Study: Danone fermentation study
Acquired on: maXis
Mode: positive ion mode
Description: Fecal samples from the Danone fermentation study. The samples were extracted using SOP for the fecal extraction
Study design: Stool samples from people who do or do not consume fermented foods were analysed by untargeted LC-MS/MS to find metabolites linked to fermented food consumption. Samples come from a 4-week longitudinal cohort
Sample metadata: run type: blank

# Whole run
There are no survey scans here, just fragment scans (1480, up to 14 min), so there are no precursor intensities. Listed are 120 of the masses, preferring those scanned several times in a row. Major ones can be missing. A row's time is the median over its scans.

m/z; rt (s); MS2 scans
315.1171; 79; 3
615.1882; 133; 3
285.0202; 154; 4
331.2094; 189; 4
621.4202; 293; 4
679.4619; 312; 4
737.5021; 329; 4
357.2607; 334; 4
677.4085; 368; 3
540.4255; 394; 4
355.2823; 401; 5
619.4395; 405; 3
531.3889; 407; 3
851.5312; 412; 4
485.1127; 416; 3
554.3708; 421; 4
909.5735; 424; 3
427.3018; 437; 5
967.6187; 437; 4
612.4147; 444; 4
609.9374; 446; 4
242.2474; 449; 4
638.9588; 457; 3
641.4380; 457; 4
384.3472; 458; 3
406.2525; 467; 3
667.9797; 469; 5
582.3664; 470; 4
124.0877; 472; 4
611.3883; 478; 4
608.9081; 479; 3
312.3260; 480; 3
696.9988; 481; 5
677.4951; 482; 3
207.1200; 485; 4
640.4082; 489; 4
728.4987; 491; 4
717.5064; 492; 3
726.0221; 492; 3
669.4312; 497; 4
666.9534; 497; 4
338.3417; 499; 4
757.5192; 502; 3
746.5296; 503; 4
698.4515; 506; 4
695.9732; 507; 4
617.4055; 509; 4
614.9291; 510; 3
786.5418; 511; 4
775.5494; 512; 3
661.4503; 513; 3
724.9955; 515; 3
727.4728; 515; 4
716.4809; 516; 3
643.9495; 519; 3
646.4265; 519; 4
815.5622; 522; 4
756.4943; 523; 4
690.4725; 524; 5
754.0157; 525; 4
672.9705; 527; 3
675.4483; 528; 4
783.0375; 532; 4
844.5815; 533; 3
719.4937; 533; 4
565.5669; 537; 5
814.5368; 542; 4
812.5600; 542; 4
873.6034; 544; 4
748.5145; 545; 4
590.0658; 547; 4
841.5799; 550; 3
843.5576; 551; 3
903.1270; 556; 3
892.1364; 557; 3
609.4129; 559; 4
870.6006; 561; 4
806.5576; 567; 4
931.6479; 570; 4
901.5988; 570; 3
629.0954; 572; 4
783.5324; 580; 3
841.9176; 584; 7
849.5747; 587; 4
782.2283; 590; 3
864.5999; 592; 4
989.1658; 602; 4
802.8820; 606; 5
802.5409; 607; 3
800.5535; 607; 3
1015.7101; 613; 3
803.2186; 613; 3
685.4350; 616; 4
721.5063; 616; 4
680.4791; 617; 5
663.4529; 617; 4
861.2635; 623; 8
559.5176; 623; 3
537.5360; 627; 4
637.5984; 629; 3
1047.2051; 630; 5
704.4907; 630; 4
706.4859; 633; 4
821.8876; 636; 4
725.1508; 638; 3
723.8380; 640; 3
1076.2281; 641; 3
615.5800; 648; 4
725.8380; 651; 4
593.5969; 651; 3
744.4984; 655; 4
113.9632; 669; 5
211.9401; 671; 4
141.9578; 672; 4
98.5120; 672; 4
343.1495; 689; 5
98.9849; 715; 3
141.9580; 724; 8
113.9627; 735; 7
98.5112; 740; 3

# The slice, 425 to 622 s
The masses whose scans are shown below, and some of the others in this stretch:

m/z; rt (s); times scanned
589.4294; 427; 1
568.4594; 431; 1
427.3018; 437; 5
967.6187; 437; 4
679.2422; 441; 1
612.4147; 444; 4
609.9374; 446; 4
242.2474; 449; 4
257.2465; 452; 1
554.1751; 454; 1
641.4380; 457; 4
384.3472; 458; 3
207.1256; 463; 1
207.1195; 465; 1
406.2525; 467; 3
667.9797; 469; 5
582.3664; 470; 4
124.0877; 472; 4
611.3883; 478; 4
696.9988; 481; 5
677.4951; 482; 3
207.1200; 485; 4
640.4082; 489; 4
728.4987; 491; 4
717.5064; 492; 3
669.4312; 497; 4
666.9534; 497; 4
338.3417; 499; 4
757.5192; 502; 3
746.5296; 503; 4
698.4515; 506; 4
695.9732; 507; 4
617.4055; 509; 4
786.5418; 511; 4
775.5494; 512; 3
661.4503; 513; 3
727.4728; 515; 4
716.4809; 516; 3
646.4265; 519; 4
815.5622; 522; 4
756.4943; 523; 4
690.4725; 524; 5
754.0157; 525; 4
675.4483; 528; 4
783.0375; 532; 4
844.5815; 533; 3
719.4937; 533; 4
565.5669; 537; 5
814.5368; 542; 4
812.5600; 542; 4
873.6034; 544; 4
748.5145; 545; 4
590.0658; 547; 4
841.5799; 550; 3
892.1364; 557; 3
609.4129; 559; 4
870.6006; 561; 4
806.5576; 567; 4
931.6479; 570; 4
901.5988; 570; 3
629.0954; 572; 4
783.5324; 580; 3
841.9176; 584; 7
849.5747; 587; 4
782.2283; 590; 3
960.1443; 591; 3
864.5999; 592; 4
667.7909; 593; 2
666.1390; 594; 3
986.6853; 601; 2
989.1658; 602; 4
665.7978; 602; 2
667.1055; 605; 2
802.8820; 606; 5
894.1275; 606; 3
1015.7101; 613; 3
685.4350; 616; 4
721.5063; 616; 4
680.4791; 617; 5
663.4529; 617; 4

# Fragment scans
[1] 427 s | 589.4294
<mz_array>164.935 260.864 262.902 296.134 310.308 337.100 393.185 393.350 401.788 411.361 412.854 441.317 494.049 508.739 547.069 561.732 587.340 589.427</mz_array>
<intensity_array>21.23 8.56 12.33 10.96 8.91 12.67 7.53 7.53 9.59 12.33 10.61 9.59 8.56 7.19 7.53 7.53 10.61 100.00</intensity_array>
Best ion formula, uncertain: C30H62NaO9+. Another ion of the same compound would help confirm this.

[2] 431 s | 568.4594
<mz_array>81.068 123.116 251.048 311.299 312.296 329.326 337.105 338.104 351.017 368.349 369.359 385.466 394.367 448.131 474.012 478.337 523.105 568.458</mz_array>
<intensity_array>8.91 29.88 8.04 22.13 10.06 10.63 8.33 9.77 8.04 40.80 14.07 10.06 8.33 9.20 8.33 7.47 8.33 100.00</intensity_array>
Best ion formula, uncertain: C33H62NO6+. A better scan would help confirm this.

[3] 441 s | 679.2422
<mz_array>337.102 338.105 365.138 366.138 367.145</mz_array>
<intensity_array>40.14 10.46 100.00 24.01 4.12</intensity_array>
Best ion formula, uncertain: C35H35N8O5S+. A better scan would help confirm this. Estimated probability 0.71.
Candidates for C35H34N8O5S [M+H]+, with the chance of each: [C-]#[N+]C(=Cc1cc2c(s1)-c1ccc(N(C)CCOC(=O)NCc3ccc(COc4nc(N)nc5nc[nH]c45)cc3)cc1C2(C)C)C(=O)OC, p=18% | COC(=O)C(C#N)=Cc1cc2c(s1)-c1ccc(N(C)CCOC(=O)NCc3ccc(COc4nc(N)nc5nc[nH]c45)cc3)cc1C2(C)C, p=10% | none of these, p=72%

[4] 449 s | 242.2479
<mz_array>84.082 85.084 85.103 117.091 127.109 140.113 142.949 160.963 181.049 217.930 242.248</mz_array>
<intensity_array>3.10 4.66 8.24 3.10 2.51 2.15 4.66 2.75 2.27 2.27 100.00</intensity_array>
The ion is C15H32NO+. A better scan would help confirm this.

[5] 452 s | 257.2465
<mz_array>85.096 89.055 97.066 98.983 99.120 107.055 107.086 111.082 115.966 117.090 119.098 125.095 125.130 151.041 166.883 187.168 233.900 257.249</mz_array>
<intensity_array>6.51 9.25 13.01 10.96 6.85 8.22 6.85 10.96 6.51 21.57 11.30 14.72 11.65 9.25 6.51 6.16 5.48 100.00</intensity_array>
The ion is C16H33O2+. A better scan would help confirm this.

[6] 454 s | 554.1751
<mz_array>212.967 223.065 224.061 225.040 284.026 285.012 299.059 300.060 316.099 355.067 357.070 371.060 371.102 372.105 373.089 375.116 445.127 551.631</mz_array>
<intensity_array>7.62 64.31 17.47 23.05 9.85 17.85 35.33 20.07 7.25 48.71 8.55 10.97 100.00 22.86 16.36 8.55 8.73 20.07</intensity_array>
Reads as siloxane background ion. Estimated probability 0.95.

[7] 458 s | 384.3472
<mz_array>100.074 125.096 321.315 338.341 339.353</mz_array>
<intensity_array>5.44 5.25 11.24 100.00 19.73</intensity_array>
Tentatively 4-hydroxy-1-octadecylpyrrolidine-2-carboxylic acid, CCCCCCCCCCCCCCCCCCN1CC(O)CC1C(=O)O or a related isomer (C23H45NO3, [M+H]+). A better scan would help confirm this. Estimated probability 0.68.
Candidates for C23H45NO3 [M+H]+, with the chance of each: 4-hydroxy-1-octadecylpyrrolidine-2-carboxylic acid, CCCCCCCCCCCCCCCCCCN1CC(O)CC1C(=O)O, p=13% | none of these, p=87%
Assigned peaks: 125.096: C8H13O+ | 321.315: C22H41O+ (loss of CH5NO2) | 338.341: C22H44NO+ (loss of CH2O2)

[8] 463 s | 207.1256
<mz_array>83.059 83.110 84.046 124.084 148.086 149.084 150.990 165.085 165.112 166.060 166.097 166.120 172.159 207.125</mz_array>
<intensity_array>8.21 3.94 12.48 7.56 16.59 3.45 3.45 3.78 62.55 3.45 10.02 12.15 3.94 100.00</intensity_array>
No annotation.

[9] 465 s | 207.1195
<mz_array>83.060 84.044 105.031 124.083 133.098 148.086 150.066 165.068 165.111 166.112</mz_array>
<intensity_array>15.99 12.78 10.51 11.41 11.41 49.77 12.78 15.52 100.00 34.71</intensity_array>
Small ions: 84.044 C4H6NO+.

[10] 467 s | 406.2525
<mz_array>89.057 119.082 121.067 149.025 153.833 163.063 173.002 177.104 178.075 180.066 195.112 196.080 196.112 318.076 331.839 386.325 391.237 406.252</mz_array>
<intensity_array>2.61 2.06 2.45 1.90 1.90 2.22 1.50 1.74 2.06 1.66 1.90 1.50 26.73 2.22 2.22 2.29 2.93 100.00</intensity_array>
Likely formula C30H31N ([M+H]+, ion C30H32N+). Estimated probability 0.82.
Candidates for C30H31N [M+H]+, with the chance of each: diAMS, CC(C)(c1ccccc1)c1ccc(Nc2ccc(C(C)(C)c3ccccc3)cc2)cc1, p=44% | none of these, p=56%
Assigned peaks: 196.112: C14H14N+ | 406.252: precursor

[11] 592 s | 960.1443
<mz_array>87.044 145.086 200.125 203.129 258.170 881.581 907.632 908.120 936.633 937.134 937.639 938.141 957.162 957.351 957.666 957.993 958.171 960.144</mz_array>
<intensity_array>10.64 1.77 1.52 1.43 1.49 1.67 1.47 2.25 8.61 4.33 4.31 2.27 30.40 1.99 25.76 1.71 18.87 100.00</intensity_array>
Small ions: 145.086 C7H13O3+, 87.044 C4H7O2+.

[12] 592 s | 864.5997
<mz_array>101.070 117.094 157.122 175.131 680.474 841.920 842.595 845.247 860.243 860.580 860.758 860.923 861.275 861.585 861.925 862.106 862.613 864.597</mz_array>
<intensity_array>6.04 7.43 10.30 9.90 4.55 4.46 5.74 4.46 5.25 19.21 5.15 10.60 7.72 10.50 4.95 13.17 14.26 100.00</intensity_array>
Small ions: 157.122 C9H17O2+, 101.070 C4H9N2O+.

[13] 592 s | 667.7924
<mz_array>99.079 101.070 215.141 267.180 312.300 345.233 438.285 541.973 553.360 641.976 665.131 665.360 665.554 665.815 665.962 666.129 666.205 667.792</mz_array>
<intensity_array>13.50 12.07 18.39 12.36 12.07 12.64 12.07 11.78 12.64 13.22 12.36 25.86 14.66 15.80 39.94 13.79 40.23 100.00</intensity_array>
Reads as inorganic or metal-containing ion. A better scan would help confirm this. Estimated probability 0.77.

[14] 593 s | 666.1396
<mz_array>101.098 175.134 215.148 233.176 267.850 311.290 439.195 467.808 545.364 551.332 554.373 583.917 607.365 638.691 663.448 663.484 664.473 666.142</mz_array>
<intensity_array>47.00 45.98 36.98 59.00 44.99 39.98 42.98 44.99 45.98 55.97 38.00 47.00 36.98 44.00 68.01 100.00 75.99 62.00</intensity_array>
Reads as inorganic or metal-containing ion. A better scan would help confirm this. Estimated probability 0.78.

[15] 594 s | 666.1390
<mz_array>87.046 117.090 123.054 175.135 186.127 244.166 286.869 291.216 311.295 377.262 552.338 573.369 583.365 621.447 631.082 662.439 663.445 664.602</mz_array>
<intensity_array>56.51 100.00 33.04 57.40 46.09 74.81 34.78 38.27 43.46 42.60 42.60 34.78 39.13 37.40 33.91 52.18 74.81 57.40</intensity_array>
Reads as inorganic or metal-containing ion. A better scan would help confirm this. Estimated probability 0.78.

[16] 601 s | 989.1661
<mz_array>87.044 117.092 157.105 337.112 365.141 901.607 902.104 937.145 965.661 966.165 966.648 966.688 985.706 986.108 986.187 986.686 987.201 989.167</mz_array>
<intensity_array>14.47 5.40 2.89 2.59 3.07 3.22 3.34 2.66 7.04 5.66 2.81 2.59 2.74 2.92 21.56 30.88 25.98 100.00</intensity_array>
Small ions: 117.092 C6H13O2+, 87.044 C4H7O2+.

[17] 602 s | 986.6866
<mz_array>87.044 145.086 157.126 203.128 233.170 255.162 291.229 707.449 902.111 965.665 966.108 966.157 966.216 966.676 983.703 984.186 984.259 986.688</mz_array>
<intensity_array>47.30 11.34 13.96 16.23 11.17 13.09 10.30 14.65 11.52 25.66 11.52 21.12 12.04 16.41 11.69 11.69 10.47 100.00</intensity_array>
Losses from the precursor: HF to 966.676. Small ions: 145.086 C7H13O3+, 87.044 C4H7O2+.

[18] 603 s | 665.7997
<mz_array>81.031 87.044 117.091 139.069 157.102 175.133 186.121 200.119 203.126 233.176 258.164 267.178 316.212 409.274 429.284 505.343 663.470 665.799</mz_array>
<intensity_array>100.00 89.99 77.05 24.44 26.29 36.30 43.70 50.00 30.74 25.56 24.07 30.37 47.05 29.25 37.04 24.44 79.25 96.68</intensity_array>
Reads as inorganic or metal-containing ion. A better scan would help confirm this. Estimated probability 0.75.

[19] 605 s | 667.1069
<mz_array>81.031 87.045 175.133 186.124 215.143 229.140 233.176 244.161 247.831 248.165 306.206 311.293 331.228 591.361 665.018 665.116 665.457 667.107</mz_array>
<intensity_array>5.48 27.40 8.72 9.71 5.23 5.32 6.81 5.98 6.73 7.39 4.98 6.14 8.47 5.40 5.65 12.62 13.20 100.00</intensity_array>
Reads as inorganic or metal-containing ion. A better scan would help confirm this. Estimated probability 0.78.

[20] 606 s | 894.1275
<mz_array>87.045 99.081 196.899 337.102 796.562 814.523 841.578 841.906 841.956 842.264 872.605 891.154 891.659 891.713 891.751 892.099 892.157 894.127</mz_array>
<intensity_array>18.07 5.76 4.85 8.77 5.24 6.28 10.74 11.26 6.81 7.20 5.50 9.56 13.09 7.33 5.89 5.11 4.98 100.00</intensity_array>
Small ions: 99.081 C6H11O+, 87.045 C4H7O2+.

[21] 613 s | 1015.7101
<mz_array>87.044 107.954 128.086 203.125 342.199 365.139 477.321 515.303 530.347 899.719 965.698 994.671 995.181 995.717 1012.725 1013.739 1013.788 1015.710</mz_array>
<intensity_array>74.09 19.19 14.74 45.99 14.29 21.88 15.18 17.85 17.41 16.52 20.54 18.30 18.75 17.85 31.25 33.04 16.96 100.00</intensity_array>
Small ions: 87.044 C4H7O2+.

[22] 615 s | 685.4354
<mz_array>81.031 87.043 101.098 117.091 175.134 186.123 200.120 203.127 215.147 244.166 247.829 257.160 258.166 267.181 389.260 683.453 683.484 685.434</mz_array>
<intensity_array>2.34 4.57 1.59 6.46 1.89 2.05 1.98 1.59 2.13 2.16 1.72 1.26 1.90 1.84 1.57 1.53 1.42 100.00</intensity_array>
Best ion formula, uncertain: C42H63NaO4P+. Another ion of the same compound would help confirm this.

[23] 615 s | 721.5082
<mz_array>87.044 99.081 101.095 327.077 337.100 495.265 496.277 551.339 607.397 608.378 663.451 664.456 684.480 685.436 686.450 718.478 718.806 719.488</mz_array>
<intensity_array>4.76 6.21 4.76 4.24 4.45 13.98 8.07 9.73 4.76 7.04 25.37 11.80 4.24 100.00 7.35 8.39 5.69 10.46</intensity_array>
Best ion formula, uncertain: C44H70N2O4P+. Another ion of the same compound would help confirm this. Some main peaks are unassigned, so the spectrum may be mixed.

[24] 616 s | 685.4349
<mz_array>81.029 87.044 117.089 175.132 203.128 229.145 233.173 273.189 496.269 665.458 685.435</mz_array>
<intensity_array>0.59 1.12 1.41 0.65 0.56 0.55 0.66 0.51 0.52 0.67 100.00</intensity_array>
Best ion formula, uncertain: C42H63NaO4P+. Another ion of the same compound would help confirm this.

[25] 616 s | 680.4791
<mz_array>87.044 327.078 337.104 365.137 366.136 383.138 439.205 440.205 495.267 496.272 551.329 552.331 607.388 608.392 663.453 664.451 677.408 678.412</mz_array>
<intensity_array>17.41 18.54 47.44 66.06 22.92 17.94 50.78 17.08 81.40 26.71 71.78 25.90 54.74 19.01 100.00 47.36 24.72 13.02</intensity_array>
Best ion formula, uncertain: C42H67NO4P+. Estimated probability 0.87.
Assigned peaks: 366.136: C22H23O3P+• | 383.138: C22H24O4P+ | 439.205: C26H32O4P+ | 495.267: C30H40O4P+ (loss of C12H27N) | 551.329: C34H48O4P+ (loss of C8H19N) | 607.388: C38H56O4P+ (loss of C4H11N) | 663.453: C42H64O4P+ (loss of NH3) | 664.451: C41H63NO4P+ (loss of CH4)

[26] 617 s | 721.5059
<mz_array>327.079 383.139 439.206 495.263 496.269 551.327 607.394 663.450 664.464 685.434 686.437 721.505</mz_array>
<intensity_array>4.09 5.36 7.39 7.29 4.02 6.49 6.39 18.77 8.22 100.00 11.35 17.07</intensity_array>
Best ion formula, uncertain: C44H70N2O4P+. Another ion of the same compound would help confirm this. Some main peaks are unassigned, so the spectrum may be mixed.

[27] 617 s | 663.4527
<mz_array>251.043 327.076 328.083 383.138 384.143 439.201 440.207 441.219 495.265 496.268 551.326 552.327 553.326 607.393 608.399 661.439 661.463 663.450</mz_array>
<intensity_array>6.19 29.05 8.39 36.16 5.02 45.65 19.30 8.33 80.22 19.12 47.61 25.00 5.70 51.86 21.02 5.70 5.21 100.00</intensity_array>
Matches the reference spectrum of Tris(2,4-di-tert-butylphenyl)phosphate. Formula C42H63O4P, ion [M+H]+, structure CC(C)(C)c1ccc(OP(=O)(Oc2ccc(C(C)(C)C)cc2C(C)(C)C)Oc2ccc(C(C)(C)C)cc2C(C)(C)C)c(C(C)(C)C)c1.
Assigned peaks: 327.076: C18H16O4P+ | 383.138: C22H24O4P+ | 439.201: C26H32O4P+ | 495.265: C30H40O4P+ (loss of C12H24) | 551.326: C34H48O4P+ (loss of C8H16) | 607.393: C38H56O4P+ (loss of C4H8) | 663.450: precursor

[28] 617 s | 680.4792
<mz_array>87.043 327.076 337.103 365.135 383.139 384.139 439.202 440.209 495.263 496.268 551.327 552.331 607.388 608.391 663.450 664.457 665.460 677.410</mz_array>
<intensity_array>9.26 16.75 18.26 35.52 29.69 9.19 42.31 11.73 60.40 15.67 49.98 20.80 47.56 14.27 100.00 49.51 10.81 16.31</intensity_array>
Appears at about the same time as scan 27, and the two masses fit one molecule, C42H63O4P, as [M+H]+ there and [M+NH4]+ here. [M+NH4]+ of C42H63O4P, probably Tris(2,4-di-tert-butylphenyl)phosphate, CC(C)(C)c1ccc(OP(=O)(Oc2ccc(C(C)(C)C)cc2C(C)(C)C)Oc2ccc(C(C)(C)C)cc2C(C)(C)C)c(C(C)(C)C)c1. Estimated probability 0.76. Likely class: Organic phosphoric acids and derivatives.
Candidates for C42H63O4P [M+NH4]+, with the chance of each: Tris(2,4-di-tert-butylphenyl)phosphate, CC(C)(C)c1ccc(OP(=O)(Oc2ccc(C(C)(C)C)cc2C(C)(C)C)Oc2ccc(C(C)(C)C)cc2C(C)(C)C)c(C(C)(C)C)c1, p=76% | none of these, p=24%
Assigned peaks: 327.076: C18H16O4P+ | 383.139: C22H24O4P+ | 439.202: C26H32O4P+ | 440.209: C26H33O4P+• | 495.263: C30H40O4P+ (loss of C12H27N) | 551.327: C34H48O4P+ (loss of C8H19N) | 607.388: C38H56O4P+ (loss of C4H11N) | 663.450: C42H64O4P+ (loss of NH3) | 664.457: C42H65O4P+•

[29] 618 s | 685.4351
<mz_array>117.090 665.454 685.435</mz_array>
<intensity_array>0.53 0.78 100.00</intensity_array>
Appears at about the same time as scan 27, and the two masses fit one molecule, C42H63O4P, as [M+H]+ there and [M+Na]+ here. The ion is then C42H63NaO4P+.

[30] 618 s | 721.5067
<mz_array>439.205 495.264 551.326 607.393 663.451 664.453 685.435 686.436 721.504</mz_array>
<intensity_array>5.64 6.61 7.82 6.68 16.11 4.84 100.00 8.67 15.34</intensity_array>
Best ion formula, uncertain: C44H70N2O4P+. Another ion of the same compound would help confirm this. Some main peaks are unassigned, so the spectrum may be mixed.

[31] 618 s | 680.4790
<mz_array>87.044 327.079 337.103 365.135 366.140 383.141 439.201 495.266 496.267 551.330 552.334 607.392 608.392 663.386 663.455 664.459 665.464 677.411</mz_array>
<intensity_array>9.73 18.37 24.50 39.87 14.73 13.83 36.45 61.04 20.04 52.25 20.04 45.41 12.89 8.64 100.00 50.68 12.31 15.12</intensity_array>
Appears at about the same time as scan 27, and the two masses fit one molecule, C42H63O4P, as [M+H]+ there and [M+NH4]+ here. [M+NH4]+ of C42H63O4P, probably Tris(2,4-di-tert-butylphenyl)phosphate, CC(C)(C)c1ccc(OP(=O)(Oc2ccc(C(C)(C)C)cc2C(C)(C)C)Oc2ccc(C(C)(C)C)cc2C(C)(C)C)c(C(C)(C)C)c1. Estimated probability 0.79.
Candidates for C42H63O4P [M+NH4]+, with the chance of each: Tris(2,4-di-tert-butylphenyl)phosphate, CC(C)(C)c1ccc(OP(=O)(Oc2ccc(C(C)(C)C)cc2C(C)(C)C)Oc2ccc(C(C)(C)C)cc2C(C)(C)C)c(C(C)(C)C)c1, p=79% | none of these, p=21%
Assigned peaks: 383.141: C22H24O4P+ | 439.201: C26H32O4P+ | 495.266: C30H40O4P+ (loss of C12H27N) | 551.330: C34H48O4P+ (loss of C8H19N) | 607.392: C38H56O4P+ (loss of C4H11N) | 663.455: C42H64O4P+ (loss of NH3) | 664.459: C42H65O4P+•

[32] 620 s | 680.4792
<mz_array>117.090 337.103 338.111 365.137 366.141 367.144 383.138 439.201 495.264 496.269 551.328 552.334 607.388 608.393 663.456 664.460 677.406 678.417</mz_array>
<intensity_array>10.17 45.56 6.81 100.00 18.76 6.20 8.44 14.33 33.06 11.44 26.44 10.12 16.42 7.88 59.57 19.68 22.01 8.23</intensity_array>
Elutes with scan 27, and together they fit one molecule, C42H63O4P, as [M+H]+ there and [M+NH4]+ here. That would make the ion C42H67NO4P+.

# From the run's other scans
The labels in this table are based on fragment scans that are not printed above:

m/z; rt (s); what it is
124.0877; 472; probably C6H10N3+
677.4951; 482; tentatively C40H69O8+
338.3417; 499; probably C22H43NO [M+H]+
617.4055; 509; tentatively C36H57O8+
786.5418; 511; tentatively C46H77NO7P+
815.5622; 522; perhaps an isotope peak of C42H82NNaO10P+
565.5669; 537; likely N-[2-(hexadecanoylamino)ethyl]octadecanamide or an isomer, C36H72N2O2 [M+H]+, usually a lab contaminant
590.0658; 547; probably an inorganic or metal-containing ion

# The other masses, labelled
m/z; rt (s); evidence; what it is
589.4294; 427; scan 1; tentatively C30H62NaO9+
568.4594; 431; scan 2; tentatively C33H62NO6+
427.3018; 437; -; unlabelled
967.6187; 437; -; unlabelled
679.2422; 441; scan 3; tentatively C35H35N8O5S+
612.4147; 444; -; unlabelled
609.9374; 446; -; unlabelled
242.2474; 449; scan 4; probably C15H32NO+
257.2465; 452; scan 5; probably C16H33O2+
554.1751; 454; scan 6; probably a siloxane background ion
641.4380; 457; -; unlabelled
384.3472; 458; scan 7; tentatively 4-hydroxy-1-octadecylpyrrolidine-2-carboxylic acid or an isomer, C23H45NO3 [M+H]+
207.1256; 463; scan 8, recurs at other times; unlabelled (perhaps background, or a peak's tail)
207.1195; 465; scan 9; unlabelled
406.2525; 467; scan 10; probably C30H31N [M+H]+
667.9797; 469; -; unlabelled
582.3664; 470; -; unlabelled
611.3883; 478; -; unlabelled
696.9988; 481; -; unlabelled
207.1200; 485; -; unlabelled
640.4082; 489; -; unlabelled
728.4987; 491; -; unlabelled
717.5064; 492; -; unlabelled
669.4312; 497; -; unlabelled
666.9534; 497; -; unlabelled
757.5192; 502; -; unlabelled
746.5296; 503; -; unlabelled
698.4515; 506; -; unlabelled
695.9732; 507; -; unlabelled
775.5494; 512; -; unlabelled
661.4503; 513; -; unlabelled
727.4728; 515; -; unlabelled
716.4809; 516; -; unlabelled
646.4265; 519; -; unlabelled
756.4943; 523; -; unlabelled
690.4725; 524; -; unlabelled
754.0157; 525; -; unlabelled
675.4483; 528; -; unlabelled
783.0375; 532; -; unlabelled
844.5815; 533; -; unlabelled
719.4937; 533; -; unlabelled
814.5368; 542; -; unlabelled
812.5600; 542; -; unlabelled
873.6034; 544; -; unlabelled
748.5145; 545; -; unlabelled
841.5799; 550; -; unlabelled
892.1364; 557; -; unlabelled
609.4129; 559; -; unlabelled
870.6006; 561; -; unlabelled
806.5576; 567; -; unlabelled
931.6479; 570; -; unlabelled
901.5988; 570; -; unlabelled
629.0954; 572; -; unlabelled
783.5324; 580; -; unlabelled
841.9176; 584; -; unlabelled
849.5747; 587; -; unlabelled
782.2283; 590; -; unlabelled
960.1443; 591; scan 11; unlabelled
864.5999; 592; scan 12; unlabelled
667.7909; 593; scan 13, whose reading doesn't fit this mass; unlabelled
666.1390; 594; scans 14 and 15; probably an inorganic or metal-containing ion
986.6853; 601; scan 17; unlabelled
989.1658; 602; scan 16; unlabelled
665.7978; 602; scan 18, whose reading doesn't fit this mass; unlabelled
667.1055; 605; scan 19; probably an inorganic or metal-containing ion
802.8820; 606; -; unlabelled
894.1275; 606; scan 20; unlabelled
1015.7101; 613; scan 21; unlabelled
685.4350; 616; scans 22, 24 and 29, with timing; probably [M+Na]+ of the molecule that gives 663.4529 (putatively Tris(2,4-di-tert-butylphenyl)phosphate), usually a lab contaminant
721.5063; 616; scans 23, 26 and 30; tentatively C44H70N2O4P+ (the spectrum may be mixed)
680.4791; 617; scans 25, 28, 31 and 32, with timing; probably [M+NH4]+ of the molecule that gives 663.4529 (putatively Tris(2,4-di-tert-butylphenyl)phosphate), usually a lab contaminant
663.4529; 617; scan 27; putatively Tris(2,4-di-tert-butylphenyl)phosphate, C42H63O4P [M+H]+, usually a lab contaminant

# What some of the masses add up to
- At 617 s, 3 masses probably come from one molecule, putatively Tris(2,4-di-tert-butylphenyl)phosphate (C42H63O4P), usually a lab contaminant: 663.4529 [M+H]+, 685.4350 [M+Na]+ and 680.4791 [M+NH4]+.